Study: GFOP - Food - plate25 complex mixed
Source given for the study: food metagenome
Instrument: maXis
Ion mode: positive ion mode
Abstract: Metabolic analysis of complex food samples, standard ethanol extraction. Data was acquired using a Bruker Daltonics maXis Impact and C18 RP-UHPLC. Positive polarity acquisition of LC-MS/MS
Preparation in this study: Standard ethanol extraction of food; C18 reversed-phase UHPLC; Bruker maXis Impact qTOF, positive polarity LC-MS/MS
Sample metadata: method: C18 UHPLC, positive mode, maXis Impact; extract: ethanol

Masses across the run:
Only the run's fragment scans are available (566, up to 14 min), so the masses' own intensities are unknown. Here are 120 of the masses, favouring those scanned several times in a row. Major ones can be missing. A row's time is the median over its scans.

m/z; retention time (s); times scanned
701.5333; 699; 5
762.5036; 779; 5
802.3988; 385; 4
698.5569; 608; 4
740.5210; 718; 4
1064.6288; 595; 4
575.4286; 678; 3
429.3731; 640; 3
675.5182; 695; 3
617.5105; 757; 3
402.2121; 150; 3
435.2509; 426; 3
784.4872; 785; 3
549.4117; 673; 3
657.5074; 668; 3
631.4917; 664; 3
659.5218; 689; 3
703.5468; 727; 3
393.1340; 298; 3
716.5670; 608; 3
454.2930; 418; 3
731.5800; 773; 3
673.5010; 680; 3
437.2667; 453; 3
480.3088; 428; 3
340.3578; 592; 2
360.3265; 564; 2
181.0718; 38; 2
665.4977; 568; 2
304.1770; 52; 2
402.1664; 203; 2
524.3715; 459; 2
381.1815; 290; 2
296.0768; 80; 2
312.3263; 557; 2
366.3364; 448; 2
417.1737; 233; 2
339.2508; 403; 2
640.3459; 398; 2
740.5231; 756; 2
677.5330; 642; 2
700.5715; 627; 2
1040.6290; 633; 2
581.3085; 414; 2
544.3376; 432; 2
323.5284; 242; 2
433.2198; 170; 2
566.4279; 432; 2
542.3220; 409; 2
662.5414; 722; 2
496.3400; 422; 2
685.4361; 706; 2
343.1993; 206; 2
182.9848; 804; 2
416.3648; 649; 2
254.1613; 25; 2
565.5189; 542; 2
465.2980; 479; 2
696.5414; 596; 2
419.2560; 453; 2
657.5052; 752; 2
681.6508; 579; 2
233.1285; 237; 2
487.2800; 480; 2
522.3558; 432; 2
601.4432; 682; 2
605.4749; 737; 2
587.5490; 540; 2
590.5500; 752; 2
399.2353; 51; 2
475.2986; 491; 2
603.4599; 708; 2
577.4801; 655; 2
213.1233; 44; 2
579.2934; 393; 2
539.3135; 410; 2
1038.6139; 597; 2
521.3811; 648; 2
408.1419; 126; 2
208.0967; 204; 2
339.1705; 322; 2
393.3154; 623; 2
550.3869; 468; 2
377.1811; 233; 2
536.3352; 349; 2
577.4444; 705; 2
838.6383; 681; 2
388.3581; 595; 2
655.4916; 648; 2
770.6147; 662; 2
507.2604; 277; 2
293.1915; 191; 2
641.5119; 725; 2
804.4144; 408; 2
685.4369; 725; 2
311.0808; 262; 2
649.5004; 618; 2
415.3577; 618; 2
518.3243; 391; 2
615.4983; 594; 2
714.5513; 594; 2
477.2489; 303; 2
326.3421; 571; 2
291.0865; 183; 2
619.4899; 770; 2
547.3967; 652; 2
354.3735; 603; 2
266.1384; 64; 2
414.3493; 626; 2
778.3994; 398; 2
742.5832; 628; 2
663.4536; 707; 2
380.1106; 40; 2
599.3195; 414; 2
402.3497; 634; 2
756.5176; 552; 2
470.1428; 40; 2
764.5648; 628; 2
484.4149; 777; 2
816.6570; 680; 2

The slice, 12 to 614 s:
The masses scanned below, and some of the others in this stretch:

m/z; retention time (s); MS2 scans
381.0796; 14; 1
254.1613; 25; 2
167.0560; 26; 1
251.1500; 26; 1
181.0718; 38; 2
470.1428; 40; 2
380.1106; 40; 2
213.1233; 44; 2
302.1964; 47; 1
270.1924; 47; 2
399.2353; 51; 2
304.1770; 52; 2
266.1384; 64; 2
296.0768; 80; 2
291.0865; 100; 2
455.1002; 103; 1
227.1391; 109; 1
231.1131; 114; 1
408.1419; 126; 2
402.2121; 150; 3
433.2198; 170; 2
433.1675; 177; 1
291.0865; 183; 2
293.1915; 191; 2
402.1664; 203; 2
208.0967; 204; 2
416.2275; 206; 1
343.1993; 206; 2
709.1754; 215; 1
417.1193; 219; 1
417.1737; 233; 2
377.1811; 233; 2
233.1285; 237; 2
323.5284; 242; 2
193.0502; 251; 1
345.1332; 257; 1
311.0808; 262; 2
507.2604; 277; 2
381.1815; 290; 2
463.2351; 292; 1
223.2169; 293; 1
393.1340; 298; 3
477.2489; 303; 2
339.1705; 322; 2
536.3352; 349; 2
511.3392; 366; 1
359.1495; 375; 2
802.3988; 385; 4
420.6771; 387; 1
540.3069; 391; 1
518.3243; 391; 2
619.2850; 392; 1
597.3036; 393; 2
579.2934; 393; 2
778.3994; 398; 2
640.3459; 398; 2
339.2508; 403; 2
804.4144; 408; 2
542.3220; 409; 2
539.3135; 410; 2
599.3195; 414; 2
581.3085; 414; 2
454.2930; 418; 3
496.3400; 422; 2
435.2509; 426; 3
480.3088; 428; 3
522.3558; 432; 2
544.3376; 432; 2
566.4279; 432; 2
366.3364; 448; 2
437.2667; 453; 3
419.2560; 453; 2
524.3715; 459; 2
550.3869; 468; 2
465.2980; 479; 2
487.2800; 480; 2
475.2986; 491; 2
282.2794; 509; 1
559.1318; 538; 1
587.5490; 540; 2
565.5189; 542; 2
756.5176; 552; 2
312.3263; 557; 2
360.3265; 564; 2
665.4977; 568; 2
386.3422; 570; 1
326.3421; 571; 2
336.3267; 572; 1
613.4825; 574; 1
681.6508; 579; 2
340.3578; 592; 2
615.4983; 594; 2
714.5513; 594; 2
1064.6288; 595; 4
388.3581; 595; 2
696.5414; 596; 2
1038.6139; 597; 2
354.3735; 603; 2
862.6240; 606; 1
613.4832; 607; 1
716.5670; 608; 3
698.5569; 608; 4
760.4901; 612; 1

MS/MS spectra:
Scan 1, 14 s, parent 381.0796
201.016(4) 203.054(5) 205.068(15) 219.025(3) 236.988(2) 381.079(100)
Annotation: Best ion formula, uncertain: C15H18NaO10+.

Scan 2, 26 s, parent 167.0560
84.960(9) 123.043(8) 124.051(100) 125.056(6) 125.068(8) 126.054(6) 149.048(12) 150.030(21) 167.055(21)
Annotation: Neutral losses: NH3 to 150.030. Small ions: 150.030 C6H4N3O2+.

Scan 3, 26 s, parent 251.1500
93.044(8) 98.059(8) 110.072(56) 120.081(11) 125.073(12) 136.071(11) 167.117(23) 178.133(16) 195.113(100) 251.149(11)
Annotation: C12H19N4O2+; most likely C12H18N4O2 as [M+H]+. No structure assigned. (p = 0.82).
Ranked candidates for C12H18N4O2 [M+H]+: 37% Cyclo(histidyl-leucyl), CC(C)CC1NC(=O)C(Cc2cnc[nH]2)NC1=O | 63% other
Peaks: 93.044 C5H5N2+ | 110.072 C5H8N3+ | 120.081 C8H10N+ | 167.117 C9H15N2O+ (loss of C3H4N2O) | 178.133 C10H16N3+ (loss of C2H3NO2) | 195.113 C10H15N2O2+ (loss of C2H4N2) | 251.149 C12H19N4O2+ precursor

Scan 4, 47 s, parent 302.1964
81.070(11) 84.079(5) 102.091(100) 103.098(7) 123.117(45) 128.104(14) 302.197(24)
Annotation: [M+H]+ of C15H27NO5; best candidate, uncertain: CC1(C)CC(OC(=O)CCC(=O)O)CC(C)(C)N1CCO. (p = 0.66).
Ranked candidates for C15H27NO5 [M+H]+: 66% CC1(C)CC(OC(=O)CCC(=O)O)CC(C)(C)N1CCO | 5% CC1(C)CC(O)CC(C)(C)N1CCOC(=O)CCC(=O)O | 4% CCON1C(C)(C)CC(OC(=O)CCC(=O)O)CC1(C)C | 3% CC(O)N1C(C)(C)CC(OC(=O)CCC(=O)O)CC1(C)C | 22% other
Peaks: 81.070 C6H9+ | 102.091 C5H12NO+ | 123.117 C9H15+ | 302.197 C15H28NO5+ precursor

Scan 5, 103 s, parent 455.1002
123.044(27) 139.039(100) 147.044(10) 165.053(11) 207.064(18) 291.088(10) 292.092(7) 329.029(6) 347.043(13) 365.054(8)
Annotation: Formula candidates: C19H20N4NaO6S+ 0.18. Small ions: 123.044 C7H7O2+.

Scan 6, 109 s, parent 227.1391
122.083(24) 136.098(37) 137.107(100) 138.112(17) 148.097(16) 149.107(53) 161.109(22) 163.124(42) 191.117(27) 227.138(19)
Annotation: Best ion formula, uncertain: C11H19N2O3+. This spectrum alone may not be enough to confirm it. (p = 0.83).
Peaks: 122.083 C7H10N2+• | 136.098 C8H12N2+• | 137.107 C8H13N2+ (loss of C3H6O3) | 148.097 C6H14NO3+ (loss of C5H5N) | 149.107 C9H13N2+ (loss of C2H6O3) | 191.117 C11H15N2O+ (loss of 2 H2O) | 227.138 C11H19N2O3+ precursor

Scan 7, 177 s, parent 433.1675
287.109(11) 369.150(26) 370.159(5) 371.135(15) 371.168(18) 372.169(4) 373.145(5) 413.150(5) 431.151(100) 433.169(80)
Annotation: Neutral losses: C6H10O4 to 287.109.

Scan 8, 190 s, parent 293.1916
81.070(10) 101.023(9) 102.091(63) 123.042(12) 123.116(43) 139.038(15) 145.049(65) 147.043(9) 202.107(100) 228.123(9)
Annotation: Small ions: 123.116 C9H15+, 81.070 C6H9+.

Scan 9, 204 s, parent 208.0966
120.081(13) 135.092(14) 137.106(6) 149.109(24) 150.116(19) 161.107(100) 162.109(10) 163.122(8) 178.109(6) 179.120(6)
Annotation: The ion is C11H14NO3+. A better scan would help confirm this. Some main peaks are unassigned, so the spectrum may be mixed.

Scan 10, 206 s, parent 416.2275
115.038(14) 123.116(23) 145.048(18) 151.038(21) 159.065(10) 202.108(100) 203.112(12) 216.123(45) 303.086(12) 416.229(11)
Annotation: C20H34NO8+; most likely C20H33NO8 as [M+H]+. No structure assigned. A better scan would help confirm this. (p = 0.88).
Ranked candidates for C20H33NO8 [M+H]+: 17% COC(=O)CCC(=O)OC1CC(C)(C)N(CCOC(=O)CCC(=O)O)C(C)(C)C1 (in silico) | 83% other
Peaks: 115.038 C5H7O3+ | 123.116 C9H15+ | 151.038 C8H7O3+ | 159.065 C7H11O4+ | 202.108 C9H16NO4+ | 216.123 C10H18NO4+ | 416.229 C20H34NO8+ precursor

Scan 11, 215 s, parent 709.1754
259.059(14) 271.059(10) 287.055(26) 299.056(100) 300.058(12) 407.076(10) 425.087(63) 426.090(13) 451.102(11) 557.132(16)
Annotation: C35H33O16+; most likely C35H32O16 as [M+H]+. No structure assigned.

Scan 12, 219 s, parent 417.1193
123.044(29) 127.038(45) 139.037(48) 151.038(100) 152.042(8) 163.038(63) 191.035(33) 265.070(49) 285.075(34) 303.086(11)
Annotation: Best ion formula, uncertain: C21H21O9+. (p = 0.66).
Peaks: 123.044 C7H7O2+ | 127.038 C6H7O3+ | 151.038 C8H7O3+ | 163.038 C9H7O3+ | 191.035 C10H7O4+ | 265.070 C13H13O6+ | 285.075 C16H13O5+ | 303.086 C16H15O6+

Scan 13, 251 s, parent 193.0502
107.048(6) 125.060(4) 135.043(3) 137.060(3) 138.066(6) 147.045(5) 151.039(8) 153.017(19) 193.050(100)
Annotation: Neutral losses: C2H2O to 151.039, CH2O2 to 147.045.

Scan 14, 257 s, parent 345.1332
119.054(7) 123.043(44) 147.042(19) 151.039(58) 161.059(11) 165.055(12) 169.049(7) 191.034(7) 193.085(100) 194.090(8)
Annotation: C19H21O6+; most likely C19H20O6 as [M+H]+. No structure assigned. (p = 0.81).
Peaks: 123.043 C7H7O2+ | 151.039 C8H7O3+ | 161.059 C10H9O2+ | 165.055 C9H9O3+ | 169.049 C8H9O4+ | 191.034 C10H7O4+ | 193.085 C11H13O3+

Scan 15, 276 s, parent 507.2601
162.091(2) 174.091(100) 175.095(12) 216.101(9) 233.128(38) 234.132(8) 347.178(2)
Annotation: Formula candidates: C28H35N4O5+ 0.15.

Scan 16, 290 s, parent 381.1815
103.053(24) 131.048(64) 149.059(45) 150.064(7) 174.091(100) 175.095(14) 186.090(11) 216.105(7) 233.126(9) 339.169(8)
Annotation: C22H25N2O4+; most likely C22H24N2O4 as [M+H]+. No structure assigned. (p = 0.85).
Peaks: 103.053 C8H7+ | 131.048 C9H7O+ | 149.059 C9H9O2+ | 174.091 C11H12NO+ | 339.169 C20H23N2O3+ (loss of C2H2O)

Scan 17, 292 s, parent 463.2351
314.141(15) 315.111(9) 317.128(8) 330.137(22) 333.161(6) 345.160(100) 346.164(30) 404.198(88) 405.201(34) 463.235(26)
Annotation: Best ion formula, uncertain: C26H31N4O4+.

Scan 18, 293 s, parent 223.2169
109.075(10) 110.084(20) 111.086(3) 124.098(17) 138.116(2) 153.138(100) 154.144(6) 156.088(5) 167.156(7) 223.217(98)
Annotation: Best ion formula, uncertain: C14H27N2+. This spectrum alone may not be enough to confirm it. (p = 0.84).
Peaks: 153.138 C9H17N2+ (loss of C5H10) | 223.217 C14H27N2+ precursor

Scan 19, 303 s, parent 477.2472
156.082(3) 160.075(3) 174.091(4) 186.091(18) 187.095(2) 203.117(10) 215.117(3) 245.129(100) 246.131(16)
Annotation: Best ion formula, uncertain: C27H33N4O4+. (p = 0.71). Likely class: Indoles and derivatives.
Peaks: 186.091 C12H12NO+ | 203.117 C12H15N2O+ | 245.129 C14H17N2O2+

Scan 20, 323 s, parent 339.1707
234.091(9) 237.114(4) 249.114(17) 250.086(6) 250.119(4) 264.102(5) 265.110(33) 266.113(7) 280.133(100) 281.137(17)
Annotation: C20H23N2O3+; most likely C20H22N2O3 as [M+H]+. No structure assigned. (p = 0.78). Likely class: Indoles and derivatives.
Ranked candidates for C20H22N2O3 [M+H]+: 38% COc1ccc(-c2[nH]c3ccc(OC)cc3c2CCNC(C)=O)cc1 | 62% other
Peaks: 234.091 C16H12NO+ | 249.114 C17H15NO+• | 250.086 C16H12NO2+ (loss of C4H11NO) | 264.102 C17H14NO2+ (loss of C3H9NO) | 265.110 C17H15NO2+• | 280.133 C18H18NO2+ (loss of C2H5NO)

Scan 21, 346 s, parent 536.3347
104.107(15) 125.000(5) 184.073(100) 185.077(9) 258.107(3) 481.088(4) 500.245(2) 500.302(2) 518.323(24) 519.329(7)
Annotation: C26H51NO8P+; most likely C26H50NO8P as [M+H]+. No structure assigned. (p = 0.79).
Peaks: 104.107 C5H14NO+ | 125.000 C2H6O4P+ | 184.073 C5H15NO4P+ | 518.323 C26H49NO7P+ (loss of H2O)

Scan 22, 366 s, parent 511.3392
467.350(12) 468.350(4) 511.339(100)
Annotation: Tentatively Asiatic Acid, CC1CCC2(C(=O)O)CCC3(C)C(=CCC4C5(C)CC(O)C(O)C(C)(CO)C5CCC43C)C2C1C or a related isomer (C30H48O5, [M+Na]+). (p = 0.57).
Ranked candidates for C30H48O5 [M+Na]+: 48% Asiatic Acid, CC1CCC2(C(=O)O)CCC3(C)C(=CCC4C5(C)CC(O)C(O)C(C)(CO)C5CCC43C)C2C1C | 17% bayogenin, CC1(C)CCC2(C(=O)O)CCC3(C)C(=CCC4C5(C)CC(O)C(O)C(C)(CO)C5CCC43C)C2C1 | 10% euscaphic acid, CC1CCC2(C(=O)O)CCC3(C)C(=CCC4C5(C)CC(O)C(O)C(C)(C)C5CCC43C)C2C1(C)O | 10% uncaric acid, CC1CCC2(C(=O)O)CCC3(C)C(=CCC4C5(C)CCC(O)C(C)(C)C5C(O)CC43C)C2C1(C)O | 3% arjunic acid, CC1(C)CCC2(C(=O)O)CCC3(C)C(=CCC4C5(C)CC(O)C(O)C(C)(C)C5CCC43C)C2C1O | 12% other
Peaks: 467.350 C29H48NaO3+ (loss of CO2) | 511.339 C30H48NaO5+ precursor

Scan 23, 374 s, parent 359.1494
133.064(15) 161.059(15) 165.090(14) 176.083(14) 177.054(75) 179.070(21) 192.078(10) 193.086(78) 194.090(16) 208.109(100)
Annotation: C20H23O6+; most likely C20H22O6 as [M+H]+. No structure assigned. (p = 0.75).
Ranked candidates for C20H22O6 [M+H]+: 15% COc1cc(C2Oc3cc(C(C)=O)ccc3OC2C)cc(OC)c1OC (in silico) | 85% other
Peaks: 133.064 C9H9O+ | 161.059 C10H9O2+ | 165.090 C10H13O2+ | 176.083 C11H12O2+• | 177.054 C10H9O3+ | 179.070 C10H11O3+ | 192.078 C11H12O3+• | 193.086 C11H13O3+ | 208.109 C12H16O3+•

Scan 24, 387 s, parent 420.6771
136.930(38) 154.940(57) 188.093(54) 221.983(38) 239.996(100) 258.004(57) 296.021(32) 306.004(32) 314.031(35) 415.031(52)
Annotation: Unassigned.

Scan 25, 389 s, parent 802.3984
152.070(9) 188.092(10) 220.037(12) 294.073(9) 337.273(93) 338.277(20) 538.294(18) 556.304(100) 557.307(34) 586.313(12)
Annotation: Small ions: 152.070 C8H10NO2+.

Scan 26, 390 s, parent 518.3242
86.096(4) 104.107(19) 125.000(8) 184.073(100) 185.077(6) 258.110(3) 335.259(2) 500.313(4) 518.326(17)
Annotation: Lipid: LPC 18:3 (C26H48NO7P, [M+H]+).
Peaks: 104.107 C5H14NO+ | 125.000 C2H6O4P+ | 184.073 C5H15NO4P+ | 500.313 C26H47NO6P+ (loss of H2O) | 518.326 C26H49NO7P+ precursor

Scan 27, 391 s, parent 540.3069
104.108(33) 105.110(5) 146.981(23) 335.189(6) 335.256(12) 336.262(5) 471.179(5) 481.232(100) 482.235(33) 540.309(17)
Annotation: Elutes with scan 26, and the two masses fit one molecule, C26H48NO7P, as [M+H]+ there and [M+Na]+ here. So this ion is probably C26H48NNaO7P+.
Peaks: 104.108 C5H14NO+ | 146.981 C2H5NaO4P+ | 481.232 C23H39NaO7P+ (loss of C3H9N) | 540.309 C26H48NNaO7P+ precursor

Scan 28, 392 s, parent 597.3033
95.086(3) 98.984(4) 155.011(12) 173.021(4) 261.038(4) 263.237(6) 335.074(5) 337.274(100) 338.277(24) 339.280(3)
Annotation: A weak lead: LPI 18:2, C27H49O12P, [M+H]+. (p = 0.67).
Peaks: 155.011 C3H8O5P+ | 261.038 C6H14O9P+ | 263.237 C18H31O+ | 335.074 C9H20O11P+ | 337.274 C21H37O3+

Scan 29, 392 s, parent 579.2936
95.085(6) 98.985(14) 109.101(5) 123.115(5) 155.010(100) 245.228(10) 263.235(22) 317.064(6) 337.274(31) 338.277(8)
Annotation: Elutes with scan 28, and together they fit one molecule, C27H49O12P, as [M+H]+ there and [M+H-H2O]+ here. So this ion is probably C27H48O11P+.
Peaks: 95.085 C7H11+ | 98.985 H4O4P+ | 109.101 C8H13+ | 155.010 C3H8O5P+ | 317.064 C9H18O10P+ | 337.274 C21H37O3+

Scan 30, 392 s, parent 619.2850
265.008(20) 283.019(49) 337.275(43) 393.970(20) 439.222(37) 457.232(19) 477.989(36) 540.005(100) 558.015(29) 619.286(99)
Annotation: Appears at about the same time as scan 28, and the two masses fit one molecule, C27H49O12P, as [M+H]+ there and [M+Na]+ here. So this ion is probably C27H49NaO12P+.

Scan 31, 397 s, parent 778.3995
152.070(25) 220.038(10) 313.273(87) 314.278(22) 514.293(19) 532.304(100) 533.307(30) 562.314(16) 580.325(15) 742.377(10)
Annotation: Unknown.

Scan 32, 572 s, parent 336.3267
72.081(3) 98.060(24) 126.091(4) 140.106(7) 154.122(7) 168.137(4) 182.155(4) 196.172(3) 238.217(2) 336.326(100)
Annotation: The ion is C22H42NO+. (p = 1.00).
Peaks: 72.081 C4H10N+ | 98.060 C5H8NO+ | 126.091 C7H12NO+ | 140.106 C8H14NO+ | 154.122 C9H16NO+ | 168.137 C10H18NO+ | 238.217 C15H28NO+ (loss of C7H14) | 336.326 C22H42NO+ precursor

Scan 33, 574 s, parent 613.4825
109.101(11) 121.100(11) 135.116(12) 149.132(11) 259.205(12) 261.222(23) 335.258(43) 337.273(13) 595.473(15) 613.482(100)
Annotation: C39H65O5+; most likely C39H64O5 as [M+H]+. No structure assigned. (p = 0.95).
Peaks: 109.101 C8H13+ | 121.100 C9H13+ | 135.116 C10H15+ | 149.132 C11H17+ | 259.205 C18H27O+ | 261.222 C18H29O+ | 335.258 C21H35O3+ | 337.273 C21H37O3+ | 595.473 C39H63O4+ (loss of H2O) | 613.482 C39H65O5+ precursor

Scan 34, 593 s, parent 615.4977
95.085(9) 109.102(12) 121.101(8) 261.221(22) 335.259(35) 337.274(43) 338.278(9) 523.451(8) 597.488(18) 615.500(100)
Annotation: Best ion formula, uncertain: C39H67O5+.
Peaks: 95.085 C7H11+ | 109.102 C8H13+ | 121.101 C9H13+ | 261.221 C18H29O+ | 335.259 C21H35O3+ | 337.274 C21H37O3+ | 523.451 C36H59O2+ (loss of C3H8O3) | 597.488 C39H65O4+ (loss of H2O) | 615.500 C39H67O5+ precursor

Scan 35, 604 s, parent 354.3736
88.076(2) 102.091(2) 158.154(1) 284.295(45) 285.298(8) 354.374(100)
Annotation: The ion is C23H48NO+. (p = 1.00).
Peaks: 284.295 C18H38NO+ (loss of C5H10) | 354.374 C23H48NO+ precursor

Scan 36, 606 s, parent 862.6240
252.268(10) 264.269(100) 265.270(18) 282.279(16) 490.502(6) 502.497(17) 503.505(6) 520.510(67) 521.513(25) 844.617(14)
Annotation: Lipid Hex2Cer 18:1;O2/16:0 (C46H87NO13, [M+H]+), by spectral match. Double-bond positions are not determined.
Peaks: 252.268 C17H34N+ | 264.269 C18H34N+ | 282.279 C18H36NO+ | 502.497 C34H64NO+ | 520.510 C34H66NO2+

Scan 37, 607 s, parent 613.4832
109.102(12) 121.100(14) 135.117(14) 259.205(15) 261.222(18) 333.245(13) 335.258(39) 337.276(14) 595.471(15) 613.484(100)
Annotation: C39H65O5+; most likely C39H64O5 as [M+H]+. No structure assigned. (p = 0.94).
Peaks: 109.102 C8H13+ | 135.117 C10H15+ | 259.205 C18H27O+ | 261.222 C18H29O+ | 335.258 C21H35O3+ | 595.471 C39H63O4+ (loss of H2O) | 613.484 C39H65O5+ precursor

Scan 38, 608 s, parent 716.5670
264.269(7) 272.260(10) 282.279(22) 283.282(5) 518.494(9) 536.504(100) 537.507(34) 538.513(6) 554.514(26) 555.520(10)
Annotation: C40H78NO9+; most likely C40H77NO9 as [M+H]+. No structure assigned. (p = 0.99). Likely class: Sphingolipids.
Peaks: 264.269 C18H34N+ | 282.279 C18H36NO+ | 518.494 C34H64NO2+ | 536.504 C34H66NO3+ | 554.514 C34H68NO4+

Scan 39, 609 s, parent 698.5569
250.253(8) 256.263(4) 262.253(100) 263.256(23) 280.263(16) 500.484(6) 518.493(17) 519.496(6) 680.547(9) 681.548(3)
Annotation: C40H76NO8+; most likely C40H75NO8 as [M+H]+. No structure assigned. (p = 0.99). Likely class: Sphingolipids.
Peaks: 250.253 C17H32N+ | 256.263 C16H34NO+ | 262.253 C18H32N+ | 280.263 C18H34NO+ | 500.484 C34H62NO+ | 518.493 C34H64NO2+ | 680.547 C40H74NO7+ (loss of H2O)

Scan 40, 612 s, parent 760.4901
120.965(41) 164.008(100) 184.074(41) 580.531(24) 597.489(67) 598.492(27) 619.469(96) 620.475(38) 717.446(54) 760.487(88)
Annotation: The ion is C41H72NNaO8P+. (p = 0.98).
Peaks: 164.008 C2H8NNaO4P+ | 580.531 C36H70NO4+ | 597.489 C39H65O4+ | 717.446 C39H67NaO8P+ (loss of C2H5N) | 760.487 C41H72NNaO8P+ precursor

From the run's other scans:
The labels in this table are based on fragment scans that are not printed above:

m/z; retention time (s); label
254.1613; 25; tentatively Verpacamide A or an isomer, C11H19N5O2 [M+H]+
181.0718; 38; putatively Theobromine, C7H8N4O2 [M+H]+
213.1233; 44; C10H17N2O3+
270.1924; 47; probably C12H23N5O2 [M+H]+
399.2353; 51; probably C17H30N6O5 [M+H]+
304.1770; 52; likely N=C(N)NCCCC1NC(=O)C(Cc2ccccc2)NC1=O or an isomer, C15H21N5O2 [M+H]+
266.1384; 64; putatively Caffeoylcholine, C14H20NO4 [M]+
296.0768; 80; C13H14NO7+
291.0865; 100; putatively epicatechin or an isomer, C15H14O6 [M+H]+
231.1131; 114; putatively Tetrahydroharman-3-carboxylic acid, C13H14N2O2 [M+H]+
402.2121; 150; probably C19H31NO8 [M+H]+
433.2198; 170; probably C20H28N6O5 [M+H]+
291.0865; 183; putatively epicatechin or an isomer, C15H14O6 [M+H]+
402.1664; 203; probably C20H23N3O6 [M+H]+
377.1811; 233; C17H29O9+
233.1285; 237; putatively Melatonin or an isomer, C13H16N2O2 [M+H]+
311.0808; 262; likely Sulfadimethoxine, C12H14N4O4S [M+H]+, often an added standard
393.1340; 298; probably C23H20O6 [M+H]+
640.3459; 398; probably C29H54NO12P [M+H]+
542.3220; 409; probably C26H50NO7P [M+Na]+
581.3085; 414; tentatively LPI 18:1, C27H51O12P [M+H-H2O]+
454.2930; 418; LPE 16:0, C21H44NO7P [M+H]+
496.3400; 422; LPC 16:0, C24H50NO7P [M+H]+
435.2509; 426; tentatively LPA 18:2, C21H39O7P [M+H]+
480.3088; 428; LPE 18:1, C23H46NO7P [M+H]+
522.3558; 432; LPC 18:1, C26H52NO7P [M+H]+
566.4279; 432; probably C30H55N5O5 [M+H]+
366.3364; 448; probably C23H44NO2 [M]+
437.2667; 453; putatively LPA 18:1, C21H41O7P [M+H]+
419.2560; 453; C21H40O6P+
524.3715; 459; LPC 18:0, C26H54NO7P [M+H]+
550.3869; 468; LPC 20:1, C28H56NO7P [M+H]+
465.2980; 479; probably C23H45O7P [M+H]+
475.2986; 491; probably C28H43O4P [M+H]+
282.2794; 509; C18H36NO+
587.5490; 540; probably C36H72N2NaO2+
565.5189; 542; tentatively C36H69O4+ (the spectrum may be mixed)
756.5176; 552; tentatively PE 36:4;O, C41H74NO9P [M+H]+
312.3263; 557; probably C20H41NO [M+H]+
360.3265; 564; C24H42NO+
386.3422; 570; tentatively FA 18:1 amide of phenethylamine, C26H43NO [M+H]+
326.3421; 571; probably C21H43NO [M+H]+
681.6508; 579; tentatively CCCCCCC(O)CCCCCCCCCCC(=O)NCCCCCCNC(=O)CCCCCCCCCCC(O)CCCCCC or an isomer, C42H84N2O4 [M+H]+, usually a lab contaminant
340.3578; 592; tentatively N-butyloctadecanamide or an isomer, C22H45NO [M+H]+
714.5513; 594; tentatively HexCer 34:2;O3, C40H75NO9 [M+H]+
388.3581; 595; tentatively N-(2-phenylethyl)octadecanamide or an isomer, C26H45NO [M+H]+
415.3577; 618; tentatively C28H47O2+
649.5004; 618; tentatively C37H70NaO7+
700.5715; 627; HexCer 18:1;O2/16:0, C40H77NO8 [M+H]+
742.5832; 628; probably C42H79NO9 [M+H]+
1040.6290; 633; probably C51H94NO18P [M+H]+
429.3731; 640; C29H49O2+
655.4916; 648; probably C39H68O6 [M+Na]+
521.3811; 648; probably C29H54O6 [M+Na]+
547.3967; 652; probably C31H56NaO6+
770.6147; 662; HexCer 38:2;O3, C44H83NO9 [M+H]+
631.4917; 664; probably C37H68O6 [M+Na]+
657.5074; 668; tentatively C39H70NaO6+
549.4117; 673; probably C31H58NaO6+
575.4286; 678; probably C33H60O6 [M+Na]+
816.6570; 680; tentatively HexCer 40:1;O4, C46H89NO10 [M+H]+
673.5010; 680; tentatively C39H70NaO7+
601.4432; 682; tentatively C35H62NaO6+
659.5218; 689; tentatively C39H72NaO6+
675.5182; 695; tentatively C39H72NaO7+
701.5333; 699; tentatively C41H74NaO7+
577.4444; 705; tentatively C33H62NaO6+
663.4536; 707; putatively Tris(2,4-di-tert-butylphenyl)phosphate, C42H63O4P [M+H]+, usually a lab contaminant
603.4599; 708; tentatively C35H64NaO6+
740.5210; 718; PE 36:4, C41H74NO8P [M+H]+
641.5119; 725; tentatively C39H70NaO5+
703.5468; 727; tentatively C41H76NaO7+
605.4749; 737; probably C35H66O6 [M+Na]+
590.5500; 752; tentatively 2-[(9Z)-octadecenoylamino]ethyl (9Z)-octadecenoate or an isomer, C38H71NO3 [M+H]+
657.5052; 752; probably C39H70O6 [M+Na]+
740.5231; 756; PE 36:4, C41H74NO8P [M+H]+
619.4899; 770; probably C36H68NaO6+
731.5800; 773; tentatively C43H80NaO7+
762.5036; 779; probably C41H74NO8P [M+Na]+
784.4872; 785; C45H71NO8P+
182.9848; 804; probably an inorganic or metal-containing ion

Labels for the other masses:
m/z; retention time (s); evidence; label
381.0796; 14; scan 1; tentatively C15H18NaO10+
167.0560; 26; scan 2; not assigned
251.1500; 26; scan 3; probably C12H18N4O2 [M+H]+
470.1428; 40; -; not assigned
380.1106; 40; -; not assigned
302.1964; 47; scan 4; tentatively CC1(C)CC(OC(=O)CCC(=O)O)CC(C)(C)N1CCO, C15H27NO5 [M+H]+, usually a lab contaminant
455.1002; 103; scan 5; not assigned
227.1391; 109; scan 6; tentatively C11H19N2O3+
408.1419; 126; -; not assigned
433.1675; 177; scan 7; not assigned
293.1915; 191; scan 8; not assigned
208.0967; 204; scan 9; probably C11H14NO3+ (the spectrum may be mixed)
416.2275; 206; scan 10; probably C20H33NO8 [M+H]+
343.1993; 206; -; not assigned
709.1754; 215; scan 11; probably C35H32O16 [M+H]+
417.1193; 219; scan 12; tentatively C21H21O9+
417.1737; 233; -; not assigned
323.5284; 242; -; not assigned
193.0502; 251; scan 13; not assigned
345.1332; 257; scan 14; probably C19H20O6 [M+H]+
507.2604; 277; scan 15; not assigned
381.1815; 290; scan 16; probably C22H24N2O4 [M+H]+
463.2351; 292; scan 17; tentatively C26H31N4O4+
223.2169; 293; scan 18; tentatively C14H27N2+
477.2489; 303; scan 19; tentatively C27H33N4O4+
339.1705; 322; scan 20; probably C20H22N2O3 [M+H]+
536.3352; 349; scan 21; probably C26H50NO8P [M+H]+
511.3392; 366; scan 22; tentatively Asiatic Acid or an isomer, C30H48O5 [M+Na]+
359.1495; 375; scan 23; probably C20H22O6 [M+H]+
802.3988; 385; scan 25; not assigned
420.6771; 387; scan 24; not assigned
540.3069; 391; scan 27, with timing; probably [M+Na]+ of the molecule that gives 518.3243 (LPC 18:3)
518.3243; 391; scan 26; LPC 18:3, C26H48NO7P [M+H]+
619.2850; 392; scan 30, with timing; probably [M+Na]+ of the molecule that gives 597.3036 (tentatively LPI 18:2)
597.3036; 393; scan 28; tentatively LPI 18:2, C27H49O12P [M+H]+
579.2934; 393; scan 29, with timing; probably [M+H-H2O]+ of the molecule that gives 597.3036 (tentatively LPI 18:2)
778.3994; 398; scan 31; not assigned
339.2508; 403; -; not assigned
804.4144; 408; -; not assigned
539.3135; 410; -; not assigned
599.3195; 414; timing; probably [M+H]+ of the molecule that gives 581.3085 (tentatively LPI 18:1)
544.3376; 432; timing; probably [M+Na]+ of the molecule that gives 522.3558 (LPC 18:1)
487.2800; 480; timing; probably [M+Na]+ of the molecule that gives 465.2980 (C23H45O7P)
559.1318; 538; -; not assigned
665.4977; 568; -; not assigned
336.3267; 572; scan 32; C22H42NO+
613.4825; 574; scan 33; probably C39H64O5 [M+H]+
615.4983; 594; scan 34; tentatively C39H67O5+
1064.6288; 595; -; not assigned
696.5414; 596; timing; probably [M+H-H2O]+ of the molecule that gives 714.5513 (tentatively HexCer 34:2;O3)
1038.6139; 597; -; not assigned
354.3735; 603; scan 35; C23H48NO+
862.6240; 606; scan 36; putatively Hex2Cer 18:1;O2/16:0, C46H87NO13 [M+H]+
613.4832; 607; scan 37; probably C39H64O5 [M+H]+
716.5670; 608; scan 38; probably C40H77NO9 [M+H]+
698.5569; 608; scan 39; probably C40H75NO8 [M+H]+
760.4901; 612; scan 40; C41H72NNaO8P+
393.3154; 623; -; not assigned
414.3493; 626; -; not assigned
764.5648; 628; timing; probably [M+Na]+ of the molecule that gives 742.5832 (C42H79NO9)
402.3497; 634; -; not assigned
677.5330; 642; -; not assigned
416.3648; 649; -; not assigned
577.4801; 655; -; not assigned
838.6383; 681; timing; probably [M+Na]+ of the molecule that gives 816.6570 (tentatively HexCer 40:1;O4)
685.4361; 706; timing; probably [M+Na]+ of the molecule that gives 663.4536 (putatively Tris(2,4-di-tert-butylphenyl)phosphate), usually a lab contaminant
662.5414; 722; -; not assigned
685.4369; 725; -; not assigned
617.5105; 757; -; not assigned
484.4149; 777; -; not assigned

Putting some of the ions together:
- At 391 s, 2 masses probably come from one molecule, LPC 18:3 (C26H48NO7P): 518.3243 [M+H]+ and 540.3069 [M+Na]+.
- At 393 s, 3 masses probably come from one molecule, tentatively LPI 18:2 (C27H49O12P): 597.3036 [M+H]+, 619.2850 [M+Na]+ and 579.2934 [M+H-H2O]+.
- At 414 s, 2 masses probably come from one molecule, tentatively LPI 18:1 (C27H51O12P): 581.3085 [M+H-H2O]+ and 599.3195 [M+H]+.
- At 432 s, 2 masses probably come from one molecule, LPC 18:1 (C26H52NO7P): 522.3558 [M+H]+ and 544.3376 [M+Na]+.
- At 479 s, 2 masses probably come from one molecule, C23H45O7P: 465.2980 [M+H]+ and 487.2800 [M+Na]+.
- At 594 s, 2 masses probably come from one molecule, tentatively HexCer 34:2;O3 (C40H75NO9): 714.5513 [M+H]+ and 696.5414 [M+H-H2O]+.
- At 628 s, 2 masses probably come from one molecule, C42H79NO9: 742.5832 [M+H]+ and 764.5648 [M+Na]+.
- At 680 s, 2 masses probably come from one molecule, tentatively HexCer 40:1;O4 (C46H89NO10): 816.6570 [M+H]+ and 838.6383 [M+Na]+.
- At 707 s, 2 masses probably come from one molecule, putatively Tris(2,4-di-tert-butylphenyl)phosphate (C42H63O4P), usually a lab contaminant: 663.4536 [M+H]+ and 685.4361 [M+Na]+.